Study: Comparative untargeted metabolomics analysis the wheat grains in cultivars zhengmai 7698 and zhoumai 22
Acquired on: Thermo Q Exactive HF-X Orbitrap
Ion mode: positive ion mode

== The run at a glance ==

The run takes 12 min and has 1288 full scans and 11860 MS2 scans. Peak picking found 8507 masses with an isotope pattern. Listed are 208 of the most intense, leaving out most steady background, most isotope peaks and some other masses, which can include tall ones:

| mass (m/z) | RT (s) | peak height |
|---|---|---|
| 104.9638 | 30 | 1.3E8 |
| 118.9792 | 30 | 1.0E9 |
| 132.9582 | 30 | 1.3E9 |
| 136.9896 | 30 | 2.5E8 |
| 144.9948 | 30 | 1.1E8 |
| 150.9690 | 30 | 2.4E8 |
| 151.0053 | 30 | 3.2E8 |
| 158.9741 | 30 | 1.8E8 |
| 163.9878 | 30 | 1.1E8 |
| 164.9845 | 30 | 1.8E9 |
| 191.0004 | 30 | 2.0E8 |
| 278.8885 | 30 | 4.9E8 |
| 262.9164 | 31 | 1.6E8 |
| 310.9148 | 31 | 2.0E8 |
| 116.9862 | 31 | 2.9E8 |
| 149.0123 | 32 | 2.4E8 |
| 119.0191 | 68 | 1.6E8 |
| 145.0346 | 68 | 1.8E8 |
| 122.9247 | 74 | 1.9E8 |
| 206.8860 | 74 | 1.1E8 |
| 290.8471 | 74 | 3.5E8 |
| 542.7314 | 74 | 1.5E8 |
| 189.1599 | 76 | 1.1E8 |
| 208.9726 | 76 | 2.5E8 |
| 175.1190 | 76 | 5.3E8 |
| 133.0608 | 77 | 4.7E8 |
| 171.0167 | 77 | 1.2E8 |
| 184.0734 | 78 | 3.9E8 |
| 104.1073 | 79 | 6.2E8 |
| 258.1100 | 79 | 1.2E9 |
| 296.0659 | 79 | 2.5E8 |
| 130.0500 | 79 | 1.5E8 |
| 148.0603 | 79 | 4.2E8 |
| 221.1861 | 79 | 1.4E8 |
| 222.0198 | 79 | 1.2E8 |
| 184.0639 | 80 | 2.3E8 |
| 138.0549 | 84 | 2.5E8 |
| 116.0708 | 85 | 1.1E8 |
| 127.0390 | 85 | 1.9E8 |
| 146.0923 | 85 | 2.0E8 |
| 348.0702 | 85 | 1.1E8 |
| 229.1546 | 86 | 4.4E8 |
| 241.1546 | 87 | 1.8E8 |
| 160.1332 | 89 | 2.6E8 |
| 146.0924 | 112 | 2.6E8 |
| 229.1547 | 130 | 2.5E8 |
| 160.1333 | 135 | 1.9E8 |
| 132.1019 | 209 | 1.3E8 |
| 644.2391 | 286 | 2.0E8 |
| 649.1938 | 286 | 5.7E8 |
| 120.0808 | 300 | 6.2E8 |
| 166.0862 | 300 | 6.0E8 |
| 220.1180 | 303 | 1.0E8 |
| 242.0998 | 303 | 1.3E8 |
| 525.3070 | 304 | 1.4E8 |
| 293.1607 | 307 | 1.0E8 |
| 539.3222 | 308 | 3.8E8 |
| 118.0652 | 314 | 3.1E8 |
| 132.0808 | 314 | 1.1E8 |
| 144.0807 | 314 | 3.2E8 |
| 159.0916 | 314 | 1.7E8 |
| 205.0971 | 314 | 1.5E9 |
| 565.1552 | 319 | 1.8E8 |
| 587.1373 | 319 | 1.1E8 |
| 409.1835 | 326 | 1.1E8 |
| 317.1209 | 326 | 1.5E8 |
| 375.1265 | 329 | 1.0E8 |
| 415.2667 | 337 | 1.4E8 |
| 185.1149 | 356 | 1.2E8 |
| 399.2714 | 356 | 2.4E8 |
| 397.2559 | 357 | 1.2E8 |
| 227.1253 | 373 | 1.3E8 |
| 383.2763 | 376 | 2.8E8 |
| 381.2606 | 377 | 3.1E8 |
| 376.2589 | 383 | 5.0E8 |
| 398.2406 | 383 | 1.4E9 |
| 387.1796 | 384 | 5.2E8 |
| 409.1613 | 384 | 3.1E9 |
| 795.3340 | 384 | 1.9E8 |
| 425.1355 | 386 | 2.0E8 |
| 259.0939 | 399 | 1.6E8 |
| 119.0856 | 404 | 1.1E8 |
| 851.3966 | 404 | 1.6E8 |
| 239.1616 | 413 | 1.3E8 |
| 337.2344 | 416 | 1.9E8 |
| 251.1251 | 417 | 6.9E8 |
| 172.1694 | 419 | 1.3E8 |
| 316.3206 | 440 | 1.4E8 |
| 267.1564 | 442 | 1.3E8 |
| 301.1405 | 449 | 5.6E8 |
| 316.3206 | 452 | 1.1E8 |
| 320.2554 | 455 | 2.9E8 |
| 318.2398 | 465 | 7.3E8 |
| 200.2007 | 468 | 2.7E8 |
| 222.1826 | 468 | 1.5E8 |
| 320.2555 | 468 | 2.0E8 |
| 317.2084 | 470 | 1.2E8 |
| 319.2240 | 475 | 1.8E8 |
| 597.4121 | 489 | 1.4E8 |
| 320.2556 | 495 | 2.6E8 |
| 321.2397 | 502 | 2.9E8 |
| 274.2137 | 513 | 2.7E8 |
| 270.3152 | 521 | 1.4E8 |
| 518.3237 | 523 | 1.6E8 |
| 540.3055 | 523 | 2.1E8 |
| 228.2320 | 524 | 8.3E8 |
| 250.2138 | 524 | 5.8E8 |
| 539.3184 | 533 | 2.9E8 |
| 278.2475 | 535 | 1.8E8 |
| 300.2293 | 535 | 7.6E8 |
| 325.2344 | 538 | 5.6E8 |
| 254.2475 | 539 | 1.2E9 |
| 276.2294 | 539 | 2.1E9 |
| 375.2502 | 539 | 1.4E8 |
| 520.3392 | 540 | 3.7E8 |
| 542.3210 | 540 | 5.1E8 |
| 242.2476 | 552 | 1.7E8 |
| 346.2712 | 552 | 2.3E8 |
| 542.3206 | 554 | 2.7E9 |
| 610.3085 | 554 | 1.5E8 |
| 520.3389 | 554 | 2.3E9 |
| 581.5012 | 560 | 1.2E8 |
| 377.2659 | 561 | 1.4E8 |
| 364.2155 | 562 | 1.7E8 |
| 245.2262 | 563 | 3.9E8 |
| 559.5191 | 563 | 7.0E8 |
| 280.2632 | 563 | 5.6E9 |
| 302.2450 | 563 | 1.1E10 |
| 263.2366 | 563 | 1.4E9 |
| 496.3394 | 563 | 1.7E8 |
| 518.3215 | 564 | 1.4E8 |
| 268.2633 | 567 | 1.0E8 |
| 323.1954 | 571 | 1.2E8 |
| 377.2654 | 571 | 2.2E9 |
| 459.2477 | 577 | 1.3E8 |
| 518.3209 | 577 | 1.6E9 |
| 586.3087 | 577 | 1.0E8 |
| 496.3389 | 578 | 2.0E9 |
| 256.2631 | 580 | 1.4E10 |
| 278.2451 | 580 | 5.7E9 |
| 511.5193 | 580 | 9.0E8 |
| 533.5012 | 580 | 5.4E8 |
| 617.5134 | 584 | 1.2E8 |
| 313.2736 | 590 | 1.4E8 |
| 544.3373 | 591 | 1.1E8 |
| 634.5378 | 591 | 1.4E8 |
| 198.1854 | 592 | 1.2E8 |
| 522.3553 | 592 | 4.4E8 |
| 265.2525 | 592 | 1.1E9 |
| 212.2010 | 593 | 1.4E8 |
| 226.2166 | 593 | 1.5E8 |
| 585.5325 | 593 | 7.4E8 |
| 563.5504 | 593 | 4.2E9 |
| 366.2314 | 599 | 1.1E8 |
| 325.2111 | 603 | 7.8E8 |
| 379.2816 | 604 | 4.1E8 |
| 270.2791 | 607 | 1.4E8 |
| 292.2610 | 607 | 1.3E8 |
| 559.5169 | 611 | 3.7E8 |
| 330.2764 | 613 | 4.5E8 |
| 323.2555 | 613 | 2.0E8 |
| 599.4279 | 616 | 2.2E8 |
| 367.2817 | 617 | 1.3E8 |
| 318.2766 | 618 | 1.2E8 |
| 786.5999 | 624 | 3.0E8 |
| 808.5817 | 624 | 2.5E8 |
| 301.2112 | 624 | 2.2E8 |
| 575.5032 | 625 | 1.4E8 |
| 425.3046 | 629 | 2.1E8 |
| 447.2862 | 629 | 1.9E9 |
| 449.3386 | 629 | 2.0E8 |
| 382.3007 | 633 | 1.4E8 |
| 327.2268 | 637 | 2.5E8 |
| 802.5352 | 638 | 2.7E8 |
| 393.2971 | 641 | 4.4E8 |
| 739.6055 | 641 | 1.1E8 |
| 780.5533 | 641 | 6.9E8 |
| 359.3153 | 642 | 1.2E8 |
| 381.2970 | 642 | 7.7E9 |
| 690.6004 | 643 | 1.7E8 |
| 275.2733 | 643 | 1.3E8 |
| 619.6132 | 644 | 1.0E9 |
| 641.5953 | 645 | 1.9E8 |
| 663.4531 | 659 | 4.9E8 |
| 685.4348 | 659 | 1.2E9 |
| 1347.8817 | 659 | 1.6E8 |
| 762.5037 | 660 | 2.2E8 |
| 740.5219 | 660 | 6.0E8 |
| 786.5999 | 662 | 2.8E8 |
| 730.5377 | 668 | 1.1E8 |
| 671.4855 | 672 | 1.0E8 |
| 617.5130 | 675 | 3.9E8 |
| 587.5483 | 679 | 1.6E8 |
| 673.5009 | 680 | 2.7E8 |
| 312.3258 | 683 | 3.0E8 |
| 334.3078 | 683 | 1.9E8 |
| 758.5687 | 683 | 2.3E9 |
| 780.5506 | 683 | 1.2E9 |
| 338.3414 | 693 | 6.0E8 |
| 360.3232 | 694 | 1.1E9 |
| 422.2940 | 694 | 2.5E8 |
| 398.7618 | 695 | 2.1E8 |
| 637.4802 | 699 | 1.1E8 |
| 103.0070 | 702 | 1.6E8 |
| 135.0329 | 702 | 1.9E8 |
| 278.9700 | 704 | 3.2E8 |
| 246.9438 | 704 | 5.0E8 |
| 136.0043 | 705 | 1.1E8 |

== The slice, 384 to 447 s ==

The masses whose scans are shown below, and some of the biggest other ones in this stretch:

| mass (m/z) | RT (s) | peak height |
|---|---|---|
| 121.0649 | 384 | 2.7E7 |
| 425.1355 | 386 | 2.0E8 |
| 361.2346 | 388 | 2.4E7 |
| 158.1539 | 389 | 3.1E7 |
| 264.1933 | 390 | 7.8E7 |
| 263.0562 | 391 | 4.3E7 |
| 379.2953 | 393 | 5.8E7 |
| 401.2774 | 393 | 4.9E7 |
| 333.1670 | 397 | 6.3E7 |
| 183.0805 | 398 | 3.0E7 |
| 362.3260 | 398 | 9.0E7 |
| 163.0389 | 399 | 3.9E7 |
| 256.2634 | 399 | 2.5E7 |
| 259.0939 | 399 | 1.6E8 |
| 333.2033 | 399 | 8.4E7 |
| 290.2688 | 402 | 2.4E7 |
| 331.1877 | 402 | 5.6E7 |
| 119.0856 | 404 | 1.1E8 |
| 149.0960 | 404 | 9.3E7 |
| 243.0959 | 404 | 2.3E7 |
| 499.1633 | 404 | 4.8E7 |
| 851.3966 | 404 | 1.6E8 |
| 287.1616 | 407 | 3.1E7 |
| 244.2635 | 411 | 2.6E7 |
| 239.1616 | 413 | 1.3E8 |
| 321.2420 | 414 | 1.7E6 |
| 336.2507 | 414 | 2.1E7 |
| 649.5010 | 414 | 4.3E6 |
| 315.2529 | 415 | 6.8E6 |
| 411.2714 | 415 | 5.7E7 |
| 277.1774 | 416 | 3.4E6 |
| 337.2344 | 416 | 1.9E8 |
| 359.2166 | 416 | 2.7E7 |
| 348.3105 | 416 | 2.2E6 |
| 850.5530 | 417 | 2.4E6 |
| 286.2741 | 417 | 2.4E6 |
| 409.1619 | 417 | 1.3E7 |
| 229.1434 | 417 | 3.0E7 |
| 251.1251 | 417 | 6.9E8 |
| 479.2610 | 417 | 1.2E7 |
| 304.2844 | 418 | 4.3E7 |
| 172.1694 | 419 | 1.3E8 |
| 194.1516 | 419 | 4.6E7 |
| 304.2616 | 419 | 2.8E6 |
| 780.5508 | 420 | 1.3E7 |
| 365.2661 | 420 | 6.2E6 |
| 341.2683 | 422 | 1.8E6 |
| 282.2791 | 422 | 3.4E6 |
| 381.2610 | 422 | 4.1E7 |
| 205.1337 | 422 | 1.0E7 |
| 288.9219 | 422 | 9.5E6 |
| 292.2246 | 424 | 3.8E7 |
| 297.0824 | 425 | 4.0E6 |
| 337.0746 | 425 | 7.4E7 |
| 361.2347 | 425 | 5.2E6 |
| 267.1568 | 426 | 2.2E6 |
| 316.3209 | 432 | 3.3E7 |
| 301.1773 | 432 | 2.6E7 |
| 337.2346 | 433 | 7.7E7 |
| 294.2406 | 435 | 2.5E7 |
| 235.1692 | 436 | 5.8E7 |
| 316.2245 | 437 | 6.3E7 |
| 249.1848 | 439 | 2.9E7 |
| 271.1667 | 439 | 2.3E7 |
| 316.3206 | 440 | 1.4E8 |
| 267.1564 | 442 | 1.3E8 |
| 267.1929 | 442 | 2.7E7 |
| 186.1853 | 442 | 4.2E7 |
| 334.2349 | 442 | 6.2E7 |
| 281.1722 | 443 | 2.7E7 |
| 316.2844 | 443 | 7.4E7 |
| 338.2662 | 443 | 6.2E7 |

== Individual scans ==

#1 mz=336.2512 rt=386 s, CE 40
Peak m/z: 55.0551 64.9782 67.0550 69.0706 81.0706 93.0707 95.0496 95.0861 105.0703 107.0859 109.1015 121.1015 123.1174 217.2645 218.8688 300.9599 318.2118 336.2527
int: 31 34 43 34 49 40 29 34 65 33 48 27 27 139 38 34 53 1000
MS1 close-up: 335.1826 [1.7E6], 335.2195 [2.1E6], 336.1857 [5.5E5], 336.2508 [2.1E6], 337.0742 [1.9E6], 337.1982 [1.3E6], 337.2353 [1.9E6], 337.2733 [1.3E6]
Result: Small ions: 123.1174 C9H15+, 121.1015 C9H13+, 109.1015 C8H13+, 107.0859 C8H11+, 105.0703 C8H9+, 95.0861 C7H11+, 95.0496 C6H7O+, 93.0707 C7H9+, 81.0706 C6H9+, 69.0706 C5H9+, 67.0550 C5H7+, 55.0551 C4H7+.

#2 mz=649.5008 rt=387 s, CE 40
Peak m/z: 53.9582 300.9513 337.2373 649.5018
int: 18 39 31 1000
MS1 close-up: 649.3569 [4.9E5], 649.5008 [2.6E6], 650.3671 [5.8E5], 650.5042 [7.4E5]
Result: Ion formula C37H70NaO7+; adduct and structure open. This scan alone may not settle the call.

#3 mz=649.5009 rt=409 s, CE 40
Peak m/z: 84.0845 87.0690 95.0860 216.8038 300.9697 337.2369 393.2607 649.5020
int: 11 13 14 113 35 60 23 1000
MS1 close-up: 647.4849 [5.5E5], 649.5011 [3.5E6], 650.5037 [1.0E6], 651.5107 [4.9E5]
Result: Ion formula C37H70NaO7+; adduct and structure open. This scan alone may not settle the call.

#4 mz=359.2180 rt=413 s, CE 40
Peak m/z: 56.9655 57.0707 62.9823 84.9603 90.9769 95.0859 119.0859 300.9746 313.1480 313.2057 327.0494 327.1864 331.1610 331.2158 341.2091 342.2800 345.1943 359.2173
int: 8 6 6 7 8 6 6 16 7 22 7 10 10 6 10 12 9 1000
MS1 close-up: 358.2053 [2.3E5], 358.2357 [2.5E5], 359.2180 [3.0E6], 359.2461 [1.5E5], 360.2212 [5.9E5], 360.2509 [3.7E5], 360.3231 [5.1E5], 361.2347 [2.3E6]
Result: Mass differences fit H2O to 341.2091. Small ions: 119.0859 C9H11+, 95.0859 C7H11+, 57.0707 C4H9+.

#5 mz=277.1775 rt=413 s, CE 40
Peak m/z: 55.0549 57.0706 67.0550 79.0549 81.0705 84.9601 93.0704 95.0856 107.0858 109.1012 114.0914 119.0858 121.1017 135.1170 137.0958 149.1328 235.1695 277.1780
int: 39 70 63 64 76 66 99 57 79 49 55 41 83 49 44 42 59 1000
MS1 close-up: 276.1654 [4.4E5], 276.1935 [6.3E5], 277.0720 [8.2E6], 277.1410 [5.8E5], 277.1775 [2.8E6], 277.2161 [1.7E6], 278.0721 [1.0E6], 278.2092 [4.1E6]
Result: Tentative composition C15H26NaO3+. Confidence 0.72. The spectrum may be mixed.
Assigned peaks:
- 55.0549 C4H7+
- 57.0706 C4H9+
- 67.0550 C5H7+
- 79.0549 C6H7+
- 81.0705 C6H9+
- 93.0704 C7H9+
- 95.0856 C7H11+
- 107.0858 C8H11+
- 109.1012 C8H13+
- 119.0858 C9H11+
- 121.1017 C9H13+
- 135.1170 C10H15+
- 137.0958 C9H13O+
- 149.1328 C11H17+
- 235.1695 C15H23O2+
- 277.1780 C15H26NaO3+ precursor

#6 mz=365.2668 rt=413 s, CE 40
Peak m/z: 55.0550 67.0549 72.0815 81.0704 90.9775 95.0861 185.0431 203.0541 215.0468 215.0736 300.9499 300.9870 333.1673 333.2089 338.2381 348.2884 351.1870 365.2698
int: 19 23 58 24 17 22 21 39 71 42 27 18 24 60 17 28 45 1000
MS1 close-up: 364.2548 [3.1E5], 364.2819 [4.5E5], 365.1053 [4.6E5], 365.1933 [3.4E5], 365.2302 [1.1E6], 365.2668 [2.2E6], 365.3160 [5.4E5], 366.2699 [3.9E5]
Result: Small ions: 95.0861 C7H11+, 81.0704 C6H9+, 72.0815 C4H10N+, 67.0549 C5H7+, 55.0550 C4H7+. The spectrum may be mixed.

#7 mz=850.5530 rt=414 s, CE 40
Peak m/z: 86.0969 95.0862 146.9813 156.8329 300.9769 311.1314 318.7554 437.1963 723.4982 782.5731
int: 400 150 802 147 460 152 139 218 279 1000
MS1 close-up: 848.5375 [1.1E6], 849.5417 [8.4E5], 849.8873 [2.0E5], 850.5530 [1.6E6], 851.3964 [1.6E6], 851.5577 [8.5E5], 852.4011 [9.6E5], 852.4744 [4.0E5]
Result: Small ions: 95.0862 C7H11+, 86.0969 C5H12N+.

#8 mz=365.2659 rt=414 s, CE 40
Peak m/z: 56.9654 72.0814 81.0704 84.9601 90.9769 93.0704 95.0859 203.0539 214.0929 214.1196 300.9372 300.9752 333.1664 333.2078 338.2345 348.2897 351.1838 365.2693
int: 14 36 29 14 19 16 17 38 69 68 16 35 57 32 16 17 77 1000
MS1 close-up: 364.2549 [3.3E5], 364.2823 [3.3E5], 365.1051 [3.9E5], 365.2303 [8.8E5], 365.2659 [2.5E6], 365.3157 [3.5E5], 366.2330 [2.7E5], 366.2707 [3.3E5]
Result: Small ions: 95.0859 C7H11+, 93.0704 C7H9+, 81.0704 C6H9+, 72.0814 C4H10N+.

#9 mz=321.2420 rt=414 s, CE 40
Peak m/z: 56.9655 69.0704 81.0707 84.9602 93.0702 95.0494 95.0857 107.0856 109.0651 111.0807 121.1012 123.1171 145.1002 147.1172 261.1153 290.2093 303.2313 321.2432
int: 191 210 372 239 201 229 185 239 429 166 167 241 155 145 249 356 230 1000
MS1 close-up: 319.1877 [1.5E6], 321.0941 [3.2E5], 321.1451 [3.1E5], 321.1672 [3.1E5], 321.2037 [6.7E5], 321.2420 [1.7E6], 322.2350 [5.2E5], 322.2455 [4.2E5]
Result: C20H33O3+; most likely C20H32O3 as [M+H]+. No structure assigned. Confidence 0.75.
Assigned peaks:
- 69.0704 C5H9+
- 81.0707 C6H9+
- 93.0702 C7H9+
- 95.0494 C6H7O+
- 95.0857 C7H11+
- 107.0856 C8H11+
- 109.0651 C7H9O+
- 111.0807 C7H11O+
- 121.1012 C9H13+
- 123.1171 C9H15+
- 147.1172 C11H15+
- 303.2313 C20H31O2+ loss of H2O
- 321.2432 C20H33O3+ precursor

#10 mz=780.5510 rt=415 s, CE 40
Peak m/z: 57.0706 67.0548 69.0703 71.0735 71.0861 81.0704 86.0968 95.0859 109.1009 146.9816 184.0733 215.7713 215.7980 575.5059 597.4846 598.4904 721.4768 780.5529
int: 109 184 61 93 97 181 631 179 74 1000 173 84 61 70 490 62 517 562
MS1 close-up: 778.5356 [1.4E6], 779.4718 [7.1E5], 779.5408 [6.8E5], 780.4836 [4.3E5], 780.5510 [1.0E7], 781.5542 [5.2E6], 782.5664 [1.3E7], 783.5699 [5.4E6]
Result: C42H80NNaO8P+; most likely C42H80NO8P as [M+Na]+. No structure assigned. Confidence 0.89. Class: Glycerophospholipids.
Assigned peaks:
- 57.0706 C4H9+
- 67.0548 C5H7+
- 69.0703 C5H9+
- 71.0861 C5H11+
- 81.0704 C6H9+
- 86.0968 C5H12N+
- 95.0859 C7H11+
- 109.1009 C8H13+
- 146.9816 C2H5NaO4P+
- 575.5059 C37H67O4+
- 721.4768 C39H71NaO8P+ loss of C3H9N
- 780.5529 C42H80NNaO8P+ precursor

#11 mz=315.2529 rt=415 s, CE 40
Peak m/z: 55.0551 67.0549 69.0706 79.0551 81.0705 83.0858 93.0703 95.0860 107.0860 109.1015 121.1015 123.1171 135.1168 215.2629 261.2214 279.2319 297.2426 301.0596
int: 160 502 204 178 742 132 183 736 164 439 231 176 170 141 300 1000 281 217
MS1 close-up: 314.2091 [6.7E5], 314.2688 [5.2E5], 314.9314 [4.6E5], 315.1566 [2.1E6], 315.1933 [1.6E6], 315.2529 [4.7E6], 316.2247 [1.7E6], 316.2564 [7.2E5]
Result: Tentatively the lipid FA 18:1;O2 (C18H34O4, [M+H]+). Confidence 0.53.
Assigned peaks:
- 55.0551 C4H7+
- 67.0549 C5H7+
- 69.0706 C5H9+
- 79.0551 C6H7+
- 81.0705 C6H9+
- 83.0858 C6H11+
- 93.0703 C7H9+
- 95.0860 C7H11+
- 107.0860 C8H11+
- 109.1015 C8H13+
- 121.1015 C9H13+
- 123.1171 C9H15+
- 135.1168 C10H15+
- 261.2214 C18H29O+ loss of 3 H2O
- 279.2319 C18H31O2+ loss of 2 H2O
- 297.2426 C18H33O3+ loss of H2O

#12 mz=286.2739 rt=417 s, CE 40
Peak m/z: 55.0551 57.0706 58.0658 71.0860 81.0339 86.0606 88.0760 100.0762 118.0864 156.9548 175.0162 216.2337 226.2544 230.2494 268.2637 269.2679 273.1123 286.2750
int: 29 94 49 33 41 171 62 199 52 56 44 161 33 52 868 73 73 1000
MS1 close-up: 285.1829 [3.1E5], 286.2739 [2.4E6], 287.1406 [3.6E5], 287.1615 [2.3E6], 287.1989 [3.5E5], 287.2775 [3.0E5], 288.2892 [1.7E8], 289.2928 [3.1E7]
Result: C17H36NO2+; most likely C17H35NO2 as [M+H]+. No structure assigned. Confidence 0.86.
Assigned peaks:
- 57.0706 C4H9+
- 58.0658 C3H8N+
- 81.0339 C5H5O+
- 86.0606 C4H8NO+
- 88.0760 C4H10NO+
- 100.0762 C5H10NO+
- 118.0864 C5H12NO2+
- 216.2337 C13H30NO+ loss of C4H6O
- 230.2494 C14H32NO+ loss of C3H4O
- 268.2637 C17H34NO+ loss of H2O
- 286.2750 C17H36NO2+ precursor

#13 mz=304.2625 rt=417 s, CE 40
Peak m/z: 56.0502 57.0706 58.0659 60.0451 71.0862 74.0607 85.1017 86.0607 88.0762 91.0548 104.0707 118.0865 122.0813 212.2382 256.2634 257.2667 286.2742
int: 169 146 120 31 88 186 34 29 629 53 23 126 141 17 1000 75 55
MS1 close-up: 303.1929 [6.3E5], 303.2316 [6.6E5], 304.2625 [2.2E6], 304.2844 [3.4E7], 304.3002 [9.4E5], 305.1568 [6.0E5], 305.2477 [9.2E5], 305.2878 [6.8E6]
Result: Ion formula C18H35NNaO+; adduct and structure open. This ion alone may not settle the call. Confidence 0.94.
Assigned peaks:
- 56.0502 C3H6N+
- 57.0706 C4H9+
- 58.0659 C3H8N+
- 71.0862 C5H11+
- 74.0607 C3H8NO+
- 88.0762 C4H10NO+
- 91.0548 C7H7+
- 256.2634 C16H34NO+ loss of C2HNa

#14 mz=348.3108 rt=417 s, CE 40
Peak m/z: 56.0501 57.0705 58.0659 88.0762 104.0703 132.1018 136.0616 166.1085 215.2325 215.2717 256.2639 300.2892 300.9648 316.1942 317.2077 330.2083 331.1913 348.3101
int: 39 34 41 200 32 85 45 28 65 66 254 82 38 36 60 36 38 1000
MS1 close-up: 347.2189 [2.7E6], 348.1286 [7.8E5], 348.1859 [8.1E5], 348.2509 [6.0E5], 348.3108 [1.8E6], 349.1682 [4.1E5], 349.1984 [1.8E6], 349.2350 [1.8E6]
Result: Ion formula C19H42NO4+; adduct and structure open. Confidence 0.97.
Assigned peaks:
- 56.0501 C3H6N+
- 57.0705 C4H9+
- 58.0659 C3H8N+
- 88.0762 C4H10NO+
- 104.0703 C4H10NO2+
- 132.1018 C6H14NO2+
- 136.0616 C4H10NO4+
- 166.1085 C6H16NO4+
- 256.2639 C16H34NO+ loss of C3H8O3
- 300.2892 C18H38NO2+ loss of CH4O2
- 348.3101 C19H42NO4+ precursor

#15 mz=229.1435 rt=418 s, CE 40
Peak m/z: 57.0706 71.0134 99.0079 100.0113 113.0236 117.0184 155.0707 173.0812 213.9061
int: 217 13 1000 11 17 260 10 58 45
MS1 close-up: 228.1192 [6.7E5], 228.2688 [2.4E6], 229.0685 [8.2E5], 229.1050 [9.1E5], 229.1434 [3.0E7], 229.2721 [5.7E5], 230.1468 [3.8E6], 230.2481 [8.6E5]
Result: C12H21O4+; most likely C12H20O4 as [M+H]+. No structure assigned. Confidence 0.99. Class: Fatty Acyls.
Assigned peaks:
- 57.0706 C4H9+
- 99.0079 C4H3O3+
- 117.0184 C4H5O4+
- 173.0812 C8H13O4+ loss of C4H8

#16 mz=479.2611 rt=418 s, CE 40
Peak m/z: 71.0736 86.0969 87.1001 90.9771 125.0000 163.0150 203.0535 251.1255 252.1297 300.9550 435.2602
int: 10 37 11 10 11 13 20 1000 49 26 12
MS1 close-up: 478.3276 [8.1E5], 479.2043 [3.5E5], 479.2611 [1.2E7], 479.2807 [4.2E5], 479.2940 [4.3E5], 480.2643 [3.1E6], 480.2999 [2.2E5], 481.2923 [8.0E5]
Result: Comes out with scan 15, and the two masses fit one molecule, C12H20O4, as [M+H]+ there and [2M+Na]+ here. That would make the ion C24H40NaO8+.
Assigned peaks:
- 251.1255 C12H20NaO4+

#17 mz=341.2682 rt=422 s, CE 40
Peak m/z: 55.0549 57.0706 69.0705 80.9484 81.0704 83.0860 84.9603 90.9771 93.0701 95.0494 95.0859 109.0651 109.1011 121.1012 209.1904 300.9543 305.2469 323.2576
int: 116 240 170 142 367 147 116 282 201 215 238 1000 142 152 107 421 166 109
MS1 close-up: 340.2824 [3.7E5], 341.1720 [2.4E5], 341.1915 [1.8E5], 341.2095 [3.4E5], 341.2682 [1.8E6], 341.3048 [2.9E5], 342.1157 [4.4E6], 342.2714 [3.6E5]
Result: Ion formula C20H37O4+; adduct and structure open. Confidence 1.00.
Assigned peaks:
- 55.0549 C4H7+
- 57.0706 C4H9+
- 69.0705 C5H9+
- 81.0704 C6H9+
- 83.0860 C6H11+
- 93.0701 C7H9+
- 95.0494 C6H7O+
- 95.0859 C7H11+
- 109.0651 C7H9O+
- 109.1011 C8H13+
- 121.1012 C9H13+
- 209.1904 C14H25O+
- 305.2469 C20H33O2+ loss of 2 H2O
- 323.2576 C20H35O3+ loss of H2O

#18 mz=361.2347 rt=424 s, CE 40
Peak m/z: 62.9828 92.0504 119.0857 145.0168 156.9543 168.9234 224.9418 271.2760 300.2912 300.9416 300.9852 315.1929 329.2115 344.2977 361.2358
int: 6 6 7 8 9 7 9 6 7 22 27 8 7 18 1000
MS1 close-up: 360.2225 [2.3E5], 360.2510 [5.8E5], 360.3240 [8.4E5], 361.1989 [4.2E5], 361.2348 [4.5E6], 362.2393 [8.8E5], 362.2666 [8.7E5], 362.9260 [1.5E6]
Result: Tentative composition C20H34NaO4+. This ion alone may not settle the call.

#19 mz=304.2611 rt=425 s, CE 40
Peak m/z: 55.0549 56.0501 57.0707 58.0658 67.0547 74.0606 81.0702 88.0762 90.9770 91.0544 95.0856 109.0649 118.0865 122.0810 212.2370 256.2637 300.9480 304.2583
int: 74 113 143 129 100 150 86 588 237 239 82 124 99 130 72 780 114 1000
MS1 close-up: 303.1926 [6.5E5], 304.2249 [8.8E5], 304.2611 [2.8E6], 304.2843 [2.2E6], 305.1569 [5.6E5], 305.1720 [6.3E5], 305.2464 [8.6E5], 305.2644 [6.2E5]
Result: Small ions: 122.0810 C4H12NO3+, 118.0865 C5H12NO2+, 95.0856 C7H11+, 91.0544 C7H7+, 88.0762 C4H10NO+, 81.0702 C6H9+, 74.0606 C3H8NO+, 67.0547 C5H7+, 58.0658 C3H8N+, 57.0707 C4H9+, 56.0501 C3H6N+, 55.0549 C4H7+. Ranked ion formulas (unconfirmed): C18H35NNaO+ 0.10. The spectrum may be mixed.

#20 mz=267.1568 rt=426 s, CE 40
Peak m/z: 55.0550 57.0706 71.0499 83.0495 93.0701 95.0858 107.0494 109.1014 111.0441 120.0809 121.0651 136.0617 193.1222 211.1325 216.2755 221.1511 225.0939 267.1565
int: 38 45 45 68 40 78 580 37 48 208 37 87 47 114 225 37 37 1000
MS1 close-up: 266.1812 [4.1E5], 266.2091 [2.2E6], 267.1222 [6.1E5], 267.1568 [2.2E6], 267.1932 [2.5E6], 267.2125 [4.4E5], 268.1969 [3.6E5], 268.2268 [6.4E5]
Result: Small ions: 120.0809 C8H10N+, 109.1014 C8H13+, 95.0858 C7H11+, 83.0495 C5H7O+, 71.0499 C4H7O+, 57.0706 C4H9+, 55.0550 C4H7+. The spectrum may be mixed.

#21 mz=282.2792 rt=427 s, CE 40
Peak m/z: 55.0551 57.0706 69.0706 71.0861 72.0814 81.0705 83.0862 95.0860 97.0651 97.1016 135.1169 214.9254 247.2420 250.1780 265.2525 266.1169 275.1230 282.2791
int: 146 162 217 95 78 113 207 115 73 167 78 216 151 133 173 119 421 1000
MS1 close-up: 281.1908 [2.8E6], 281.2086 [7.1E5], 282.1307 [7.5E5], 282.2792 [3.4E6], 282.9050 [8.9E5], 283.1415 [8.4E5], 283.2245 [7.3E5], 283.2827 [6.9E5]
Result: Ion formula C18H36NO+; adduct and structure open. Confidence 1.00. Class: Fatty Acyls. The spectrum may be mixed.
Assigned peaks:
- 55.0551 C4H7+
- 57.0706 C4H9+
- 69.0706 C5H9+
- 71.0861 C5H11+
- 72.0814 C4H10N+
- 81.0705 C6H9+
- 83.0862 C6H11+
- 95.0860 C7H11+
- 97.0651 C6H9O+
- 97.1016 C7H13+
- 135.1169 C10H15+
- 247.2420 C18H31+ loss of H2O + NH3
- 265.2525 C18H33O+ loss of NH3
- 282.2791 C18H36NO+ precursor

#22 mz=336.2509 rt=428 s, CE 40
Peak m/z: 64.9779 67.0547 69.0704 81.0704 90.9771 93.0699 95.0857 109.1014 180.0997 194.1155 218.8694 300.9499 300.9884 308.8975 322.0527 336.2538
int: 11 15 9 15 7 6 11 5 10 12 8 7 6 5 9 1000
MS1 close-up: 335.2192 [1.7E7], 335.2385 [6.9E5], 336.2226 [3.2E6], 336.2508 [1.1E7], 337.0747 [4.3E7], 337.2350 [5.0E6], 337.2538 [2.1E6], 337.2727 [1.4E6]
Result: Tentative composition C18H35NNaO3+. The call may need more than this one scan. Confidence 0.56.
Assigned peaks:
- 67.0547 C5H7+
- 69.0704 C5H9+
- 81.0704 C6H9+
- 93.0699 C7H9+
- 95.0857 C7H11+
- 109.1014 C8H13+
- 180.0997 C8H15NNaO2+
- 194.1155 C9H17NNaO2+
- 336.2538 C18H35NNaO3+ precursor

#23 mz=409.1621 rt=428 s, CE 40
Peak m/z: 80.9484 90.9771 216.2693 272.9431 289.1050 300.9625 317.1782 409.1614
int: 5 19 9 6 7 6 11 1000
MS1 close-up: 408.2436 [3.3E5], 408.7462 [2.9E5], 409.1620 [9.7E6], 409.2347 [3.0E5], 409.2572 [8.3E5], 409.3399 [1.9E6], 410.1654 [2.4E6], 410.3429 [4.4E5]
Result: Tentative composition C22H26NaO6+. This scan alone may not settle the call.

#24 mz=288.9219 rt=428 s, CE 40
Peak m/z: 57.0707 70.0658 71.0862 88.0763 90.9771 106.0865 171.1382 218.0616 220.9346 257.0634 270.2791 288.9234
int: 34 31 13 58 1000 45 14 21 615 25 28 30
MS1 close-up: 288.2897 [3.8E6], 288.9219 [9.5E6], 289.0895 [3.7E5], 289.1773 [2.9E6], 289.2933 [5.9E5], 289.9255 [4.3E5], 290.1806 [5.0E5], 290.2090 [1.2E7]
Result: Reads as inorganic or metal-containing ion. Confidence 0.80.

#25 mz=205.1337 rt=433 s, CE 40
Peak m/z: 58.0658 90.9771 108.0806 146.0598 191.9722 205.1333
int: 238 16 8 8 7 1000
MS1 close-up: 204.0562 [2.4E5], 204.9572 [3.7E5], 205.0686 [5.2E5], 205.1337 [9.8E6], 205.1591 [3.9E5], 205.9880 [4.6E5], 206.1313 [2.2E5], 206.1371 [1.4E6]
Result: C12H17N2O+; most likely C12H16N2O as [M+H]+. No structure assigned. Confidence 0.93.
Assigned peaks:
- 58.0658 C3H8N+
- 205.1333 C12H17N2O+ precursor
Candidates for C12H16N2O [M+H]+, with the chance of each:
- N-Methylcytisine, CN1CC2CC(C1)c1cccc(=O)n1C2, p=0.49
- none of these, p=0.51

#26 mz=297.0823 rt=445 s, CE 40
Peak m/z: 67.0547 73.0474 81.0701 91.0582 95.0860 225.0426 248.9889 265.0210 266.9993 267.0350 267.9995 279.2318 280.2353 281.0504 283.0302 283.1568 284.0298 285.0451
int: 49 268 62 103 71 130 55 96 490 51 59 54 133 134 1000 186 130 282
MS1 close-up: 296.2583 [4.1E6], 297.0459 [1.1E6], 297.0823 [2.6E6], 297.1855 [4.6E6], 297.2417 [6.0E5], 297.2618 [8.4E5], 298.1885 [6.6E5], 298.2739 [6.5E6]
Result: Reads as metal adduct ion. This scan alone may not settle the call. Confidence 0.78. The spectrum may be mixed.

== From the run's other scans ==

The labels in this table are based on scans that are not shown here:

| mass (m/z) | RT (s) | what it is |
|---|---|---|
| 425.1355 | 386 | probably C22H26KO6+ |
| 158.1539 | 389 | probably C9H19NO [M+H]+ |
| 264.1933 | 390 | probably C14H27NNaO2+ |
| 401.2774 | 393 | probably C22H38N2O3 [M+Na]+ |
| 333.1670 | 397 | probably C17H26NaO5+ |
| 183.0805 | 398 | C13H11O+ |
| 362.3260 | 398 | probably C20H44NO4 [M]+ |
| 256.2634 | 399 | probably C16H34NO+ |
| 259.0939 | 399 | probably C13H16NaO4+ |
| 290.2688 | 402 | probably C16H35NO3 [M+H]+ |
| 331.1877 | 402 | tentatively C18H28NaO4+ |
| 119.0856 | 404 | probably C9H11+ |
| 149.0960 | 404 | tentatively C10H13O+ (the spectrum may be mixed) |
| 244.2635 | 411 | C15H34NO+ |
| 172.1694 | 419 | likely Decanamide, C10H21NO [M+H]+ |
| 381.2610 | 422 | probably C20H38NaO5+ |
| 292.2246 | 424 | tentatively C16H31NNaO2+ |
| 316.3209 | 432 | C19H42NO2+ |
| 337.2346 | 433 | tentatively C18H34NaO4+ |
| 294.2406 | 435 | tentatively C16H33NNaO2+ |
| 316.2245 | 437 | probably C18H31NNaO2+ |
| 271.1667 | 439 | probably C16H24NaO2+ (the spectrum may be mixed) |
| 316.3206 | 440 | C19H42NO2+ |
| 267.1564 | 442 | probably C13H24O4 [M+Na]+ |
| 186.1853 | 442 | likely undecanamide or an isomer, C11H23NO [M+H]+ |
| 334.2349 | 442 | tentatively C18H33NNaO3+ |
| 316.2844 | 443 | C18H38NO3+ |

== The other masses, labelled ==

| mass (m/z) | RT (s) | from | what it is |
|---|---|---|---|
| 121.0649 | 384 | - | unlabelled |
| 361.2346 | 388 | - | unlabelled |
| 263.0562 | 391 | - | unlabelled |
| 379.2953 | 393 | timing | probably [M+H]+ of the molecule that gives 401.2774 (C22H38N2O3) |
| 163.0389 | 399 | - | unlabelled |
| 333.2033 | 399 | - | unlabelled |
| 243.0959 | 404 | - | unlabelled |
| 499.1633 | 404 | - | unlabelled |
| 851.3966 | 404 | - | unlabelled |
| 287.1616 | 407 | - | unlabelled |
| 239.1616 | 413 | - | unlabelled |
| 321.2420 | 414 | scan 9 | probably C20H32O3 [M+H]+ |
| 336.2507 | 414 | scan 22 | tentatively C18H35NNaO3+ |
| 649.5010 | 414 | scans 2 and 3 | probably C37H70NaO7+ |
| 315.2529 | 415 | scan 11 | tentatively FA 18:1;O2, C18H34O4 [M+H]+ |
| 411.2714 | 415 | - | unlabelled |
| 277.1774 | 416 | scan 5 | tentatively C15H26NaO3+ (the spectrum may be mixed) |
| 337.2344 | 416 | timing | probably [M+Na]+ of the molecule that gives 315.2529 (tentatively FA 18:1;O2) |
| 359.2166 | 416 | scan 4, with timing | probably [M+2Na-H]+ of the molecule that gives 315.2529 (tentatively FA 18:1;O2) |
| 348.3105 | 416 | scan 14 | C19H42NO4+ |
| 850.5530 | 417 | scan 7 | unlabelled |
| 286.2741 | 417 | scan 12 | probably C17H35NO2 [M+H]+ |
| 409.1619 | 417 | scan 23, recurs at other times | tentatively C22H26NaO6+ (perhaps background, or a peak's tail) |
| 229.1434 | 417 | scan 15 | probably C12H20O4 [M+H]+ |
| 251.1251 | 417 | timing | probably [M+Na]+ of the molecule that gives 229.1434 (C12H20O4) |
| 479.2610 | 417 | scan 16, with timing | probably [2M+Na]+ of the molecule that gives 229.1434 (C12H20O4) |
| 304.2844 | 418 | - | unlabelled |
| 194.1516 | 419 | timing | probably [M+Na]+ of the molecule that gives 172.1694 (likely Decanamide) |
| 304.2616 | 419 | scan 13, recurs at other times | probably C18H35NNaO+ (perhaps background, or a peak's tail) |
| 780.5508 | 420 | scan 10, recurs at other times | probably C42H80NO8P [M+Na]+ (perhaps background, or a peak's tail) |
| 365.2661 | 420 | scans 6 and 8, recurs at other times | unlabelled (perhaps background, or a peak's tail) |
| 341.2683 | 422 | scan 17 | C20H37O4+ |
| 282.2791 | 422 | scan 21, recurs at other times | C18H36NO+ (the spectrum may be mixed) (perhaps background, or a peak's tail) |
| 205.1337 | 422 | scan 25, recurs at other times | probably C12H16N2O [M+H]+ (perhaps background, or a peak's tail) |
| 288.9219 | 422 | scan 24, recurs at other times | probably an inorganic or metal-containing ion (perhaps background, or a peak's tail) |
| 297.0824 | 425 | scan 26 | probably a metal adduct ion |
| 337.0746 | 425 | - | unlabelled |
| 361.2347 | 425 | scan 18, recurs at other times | tentatively C20H34NaO4+ (perhaps background, or a peak's tail) |
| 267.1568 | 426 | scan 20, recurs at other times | unlabelled (perhaps background, or a peak's tail) |
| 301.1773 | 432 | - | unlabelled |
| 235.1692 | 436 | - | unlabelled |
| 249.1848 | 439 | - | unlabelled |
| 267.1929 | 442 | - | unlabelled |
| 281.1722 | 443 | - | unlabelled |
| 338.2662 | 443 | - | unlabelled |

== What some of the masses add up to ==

- At 393 s, 2 masses probably come from one molecule, C22H38N2O3: 401.2774 [M+Na]+ and 379.2953 [M+H]+.
- At 415 s, 3 masses probably come from one molecule, tentatively FA 18:1;O2 (C18H34O4): 315.2529 [M+H]+, 337.2344 [M+Na]+ and 359.2166 [M+2Na-H]+.
- At 417 s, 3 masses probably come from one molecule, C12H20O4: 229.1434 [M+H]+, 251.1251 [M+Na]+ and 479.2610 [2M+Na]+.
- At 419 s, 2 masses probably come from one molecule, likely Decanamide (C10H21NO): 172.1694 [M+H]+ and 194.1516 [M+Na]+.